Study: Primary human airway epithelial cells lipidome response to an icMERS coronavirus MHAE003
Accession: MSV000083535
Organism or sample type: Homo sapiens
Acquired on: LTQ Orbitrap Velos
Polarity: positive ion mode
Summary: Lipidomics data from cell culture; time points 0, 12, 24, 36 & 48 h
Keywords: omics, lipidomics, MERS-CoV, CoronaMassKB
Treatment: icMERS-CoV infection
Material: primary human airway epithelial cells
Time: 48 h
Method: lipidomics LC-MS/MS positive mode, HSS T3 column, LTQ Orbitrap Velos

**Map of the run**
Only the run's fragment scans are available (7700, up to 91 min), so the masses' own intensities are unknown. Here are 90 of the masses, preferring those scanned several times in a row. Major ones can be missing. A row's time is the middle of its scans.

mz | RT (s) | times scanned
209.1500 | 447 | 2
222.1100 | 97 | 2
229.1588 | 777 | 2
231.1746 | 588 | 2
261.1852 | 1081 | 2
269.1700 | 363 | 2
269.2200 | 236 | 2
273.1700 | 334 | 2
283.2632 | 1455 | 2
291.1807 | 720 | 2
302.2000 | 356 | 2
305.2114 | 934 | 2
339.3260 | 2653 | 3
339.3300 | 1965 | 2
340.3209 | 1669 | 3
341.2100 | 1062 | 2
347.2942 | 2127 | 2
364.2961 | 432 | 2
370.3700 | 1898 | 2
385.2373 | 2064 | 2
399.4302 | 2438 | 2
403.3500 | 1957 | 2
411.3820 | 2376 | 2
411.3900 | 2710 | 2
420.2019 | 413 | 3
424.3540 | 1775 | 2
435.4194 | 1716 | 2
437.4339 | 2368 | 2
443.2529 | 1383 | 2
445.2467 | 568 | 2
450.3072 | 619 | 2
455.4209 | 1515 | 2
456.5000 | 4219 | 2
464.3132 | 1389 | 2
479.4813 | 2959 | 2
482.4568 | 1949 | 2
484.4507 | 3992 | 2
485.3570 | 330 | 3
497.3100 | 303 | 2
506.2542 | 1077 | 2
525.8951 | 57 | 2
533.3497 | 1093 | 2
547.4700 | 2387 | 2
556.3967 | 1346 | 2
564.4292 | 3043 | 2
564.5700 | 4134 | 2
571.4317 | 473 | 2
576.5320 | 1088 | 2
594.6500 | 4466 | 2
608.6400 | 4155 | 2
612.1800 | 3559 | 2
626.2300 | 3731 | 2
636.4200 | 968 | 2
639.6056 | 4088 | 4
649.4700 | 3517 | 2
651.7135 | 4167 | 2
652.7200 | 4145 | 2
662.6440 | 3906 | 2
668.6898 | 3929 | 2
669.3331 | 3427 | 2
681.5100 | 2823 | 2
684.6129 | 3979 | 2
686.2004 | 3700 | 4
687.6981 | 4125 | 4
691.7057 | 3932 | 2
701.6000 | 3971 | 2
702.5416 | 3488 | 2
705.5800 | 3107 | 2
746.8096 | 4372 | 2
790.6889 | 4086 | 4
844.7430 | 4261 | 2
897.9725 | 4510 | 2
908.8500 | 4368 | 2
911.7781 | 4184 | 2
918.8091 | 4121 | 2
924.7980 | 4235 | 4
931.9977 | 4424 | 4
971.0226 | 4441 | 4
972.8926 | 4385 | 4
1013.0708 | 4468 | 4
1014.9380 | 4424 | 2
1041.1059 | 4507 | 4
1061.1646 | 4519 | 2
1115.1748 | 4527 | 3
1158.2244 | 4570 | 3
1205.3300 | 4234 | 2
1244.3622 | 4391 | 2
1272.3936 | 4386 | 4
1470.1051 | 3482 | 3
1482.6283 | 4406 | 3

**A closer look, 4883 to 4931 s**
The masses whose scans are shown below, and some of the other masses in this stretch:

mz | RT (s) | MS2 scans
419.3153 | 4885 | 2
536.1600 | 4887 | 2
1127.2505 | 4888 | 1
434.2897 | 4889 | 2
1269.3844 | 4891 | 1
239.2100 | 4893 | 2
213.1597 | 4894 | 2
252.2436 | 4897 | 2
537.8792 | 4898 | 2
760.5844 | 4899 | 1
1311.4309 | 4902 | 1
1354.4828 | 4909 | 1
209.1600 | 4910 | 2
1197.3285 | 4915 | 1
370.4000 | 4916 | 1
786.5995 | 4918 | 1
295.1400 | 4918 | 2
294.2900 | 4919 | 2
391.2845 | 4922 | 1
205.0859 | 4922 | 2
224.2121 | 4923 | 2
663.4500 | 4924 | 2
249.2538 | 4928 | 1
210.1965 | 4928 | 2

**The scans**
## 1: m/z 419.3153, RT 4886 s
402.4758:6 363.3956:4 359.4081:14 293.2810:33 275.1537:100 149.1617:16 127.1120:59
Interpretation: Best ion formula, uncertain: C26H43O4+. Some main peaks are unassigned, so the spectrum may be mixed.

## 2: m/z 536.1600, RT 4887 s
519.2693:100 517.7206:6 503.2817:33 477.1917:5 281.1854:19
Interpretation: Reads as siloxane background ion. A better scan would help confirm this.

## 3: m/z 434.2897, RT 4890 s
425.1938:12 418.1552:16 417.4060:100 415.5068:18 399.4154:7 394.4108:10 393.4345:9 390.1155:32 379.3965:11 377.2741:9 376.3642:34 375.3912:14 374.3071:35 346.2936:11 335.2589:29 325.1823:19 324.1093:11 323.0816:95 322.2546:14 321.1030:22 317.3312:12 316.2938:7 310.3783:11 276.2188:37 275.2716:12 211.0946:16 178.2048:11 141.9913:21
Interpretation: Best ion formula, uncertain: C25H40NO5+. Some main peaks are unassigned, so the spectrum may be mixed.

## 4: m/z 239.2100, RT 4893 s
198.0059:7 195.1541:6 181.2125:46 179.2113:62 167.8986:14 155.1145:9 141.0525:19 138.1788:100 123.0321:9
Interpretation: Ion formula C14H27N2O+; adduct and structure open. A better scan would help confirm this. Some main peaks are unassigned, so the spectrum may be mixed.

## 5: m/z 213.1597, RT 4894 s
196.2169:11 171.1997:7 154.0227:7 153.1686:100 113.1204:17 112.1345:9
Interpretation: Ion formula C11H21N2O2+; adduct and structure open. A better scan would help confirm this. Some main peaks are unassigned, so the spectrum may be mixed.

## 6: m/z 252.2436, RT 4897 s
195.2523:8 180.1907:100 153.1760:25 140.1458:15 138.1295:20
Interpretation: Ion formula C15H30N3+; adduct and structure open. A better scan would help confirm this. Some main peaks are unassigned, so the spectrum may be mixed.

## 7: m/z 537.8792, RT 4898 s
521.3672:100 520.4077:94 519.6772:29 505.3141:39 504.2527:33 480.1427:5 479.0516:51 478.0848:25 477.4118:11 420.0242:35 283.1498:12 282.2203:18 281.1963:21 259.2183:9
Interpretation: Reads as inorganic or metal-containing ion. A better scan would help confirm this.

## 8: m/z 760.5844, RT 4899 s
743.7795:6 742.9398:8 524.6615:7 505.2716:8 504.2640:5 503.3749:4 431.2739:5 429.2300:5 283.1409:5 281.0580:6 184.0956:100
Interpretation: Best ion formula, uncertain: C42H83NO8P+. Likely class: Glycerophospholipids.
Assigned peaks: m/z 431.2739 C19H44O8P+ | m/z 184.0956 C9H14NO3+

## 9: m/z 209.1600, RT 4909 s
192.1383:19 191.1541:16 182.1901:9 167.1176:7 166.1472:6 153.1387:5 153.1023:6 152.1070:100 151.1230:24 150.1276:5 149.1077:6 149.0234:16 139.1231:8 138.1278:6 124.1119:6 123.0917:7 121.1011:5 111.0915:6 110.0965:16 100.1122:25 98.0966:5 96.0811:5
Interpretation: Unassigned.

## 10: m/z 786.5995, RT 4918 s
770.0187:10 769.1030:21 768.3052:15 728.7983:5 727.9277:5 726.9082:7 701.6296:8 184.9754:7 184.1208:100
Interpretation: Best ion formula, uncertain: C44H85NO8P+. Some main peaks are unassigned, so the spectrum may be mixed.

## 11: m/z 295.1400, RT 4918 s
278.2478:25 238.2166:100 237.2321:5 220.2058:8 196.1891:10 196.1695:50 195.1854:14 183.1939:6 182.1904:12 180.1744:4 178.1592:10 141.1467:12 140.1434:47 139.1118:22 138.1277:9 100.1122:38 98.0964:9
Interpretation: Low-mass fragments fit 140.1434 C9H18N+, 138.1277 C9H16N+, 100.1122 C6H14N+, 98.0964 C6H12N+.

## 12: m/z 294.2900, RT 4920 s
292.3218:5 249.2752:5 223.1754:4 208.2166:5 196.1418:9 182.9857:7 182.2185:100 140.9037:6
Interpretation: Ion formula C18H36N3+; adduct and structure open. A better scan would help confirm this. Some main peaks are unassigned, so the spectrum may be mixed.

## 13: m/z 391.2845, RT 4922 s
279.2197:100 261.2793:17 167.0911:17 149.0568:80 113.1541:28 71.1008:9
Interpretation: Best ion formula, uncertain: C24H39O4+. A better scan would help confirm this. Some main peaks are unassigned, so the spectrum may be mixed.

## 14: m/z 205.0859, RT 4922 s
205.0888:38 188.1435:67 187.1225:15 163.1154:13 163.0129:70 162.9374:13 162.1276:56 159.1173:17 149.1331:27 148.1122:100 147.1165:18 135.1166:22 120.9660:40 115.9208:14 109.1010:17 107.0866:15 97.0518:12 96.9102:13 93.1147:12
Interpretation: Low-mass fragments fit 107.0866 C8H11+.

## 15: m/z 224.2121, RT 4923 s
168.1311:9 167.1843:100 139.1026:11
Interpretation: Ion formula C13H26N3+; adduct and structure open. A better scan would help confirm this. Some main peaks are unassigned, so the spectrum may be mixed.

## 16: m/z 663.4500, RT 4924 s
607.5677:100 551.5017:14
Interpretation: Ion formula C42H64O4P+; adduct and structure open. A better scan would help confirm this. Some main peaks are unassigned, so the spectrum may be mixed.

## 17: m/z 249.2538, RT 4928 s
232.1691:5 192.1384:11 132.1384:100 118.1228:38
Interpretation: Low-mass fragments fit 132.1384 C7H18NO+, 118.1228 C6H16NO+.

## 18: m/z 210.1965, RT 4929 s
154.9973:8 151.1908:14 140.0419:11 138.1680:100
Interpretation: Ion formula C12H24N3+; adduct and structure open. A better scan would help confirm this. Some main peaks are unassigned, so the spectrum may be mixed.

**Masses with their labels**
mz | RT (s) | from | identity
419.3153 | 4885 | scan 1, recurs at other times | tentatively C26H43O4+ (the spectrum may be mixed) (perhaps background, or a peak's tail)
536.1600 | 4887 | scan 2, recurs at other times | probably a siloxane background ion (perhaps background, or a peak's tail)
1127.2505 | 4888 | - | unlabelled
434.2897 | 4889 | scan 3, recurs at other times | tentatively C25H40NO5+ (the spectrum may be mixed) (perhaps background, or a peak's tail)
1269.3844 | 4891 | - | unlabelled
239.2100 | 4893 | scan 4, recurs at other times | probably C14H27N2O+ (the spectrum may be mixed) (perhaps background, or a peak's tail)
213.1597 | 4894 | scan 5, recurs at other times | probably C11H21N2O2+ (the spectrum may be mixed) (perhaps background, or a peak's tail)
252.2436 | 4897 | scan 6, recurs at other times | probably C15H30N3+ (the spectrum may be mixed) (perhaps background, or a peak's tail)
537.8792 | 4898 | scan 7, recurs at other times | probably an inorganic or metal-containing ion (perhaps background, or a peak's tail)
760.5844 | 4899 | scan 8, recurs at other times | tentatively C42H83NO8P+ (perhaps background, or a peak's tail)
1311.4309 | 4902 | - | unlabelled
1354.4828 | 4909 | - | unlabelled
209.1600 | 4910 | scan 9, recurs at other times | unlabelled (perhaps background, or a peak's tail)
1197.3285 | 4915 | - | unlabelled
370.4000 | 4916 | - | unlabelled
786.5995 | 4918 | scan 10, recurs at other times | tentatively C44H85NO8P+ (the spectrum may be mixed) (perhaps background, or a peak's tail)
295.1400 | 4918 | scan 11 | unlabelled
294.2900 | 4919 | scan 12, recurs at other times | probably C18H36N3+ (the spectrum may be mixed) (perhaps background, or a peak's tail)
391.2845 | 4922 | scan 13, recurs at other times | tentatively C24H39O4+ (the spectrum may be mixed) (perhaps background, or a peak's tail)
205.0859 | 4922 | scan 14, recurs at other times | unlabelled (perhaps background, or a peak's tail)
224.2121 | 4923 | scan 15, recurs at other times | probably C13H26N3+ (the spectrum may be mixed) (perhaps background, or a peak's tail)
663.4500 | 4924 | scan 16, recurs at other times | probably C42H64O4P+ (the spectrum may be mixed) (perhaps background, or a peak's tail)
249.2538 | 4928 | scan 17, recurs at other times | unlabelled (perhaps background, or a peak's tail)
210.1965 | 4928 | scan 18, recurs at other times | probably C12H24N3+ (the spectrum may be mixed) (perhaps background, or a peak's tail)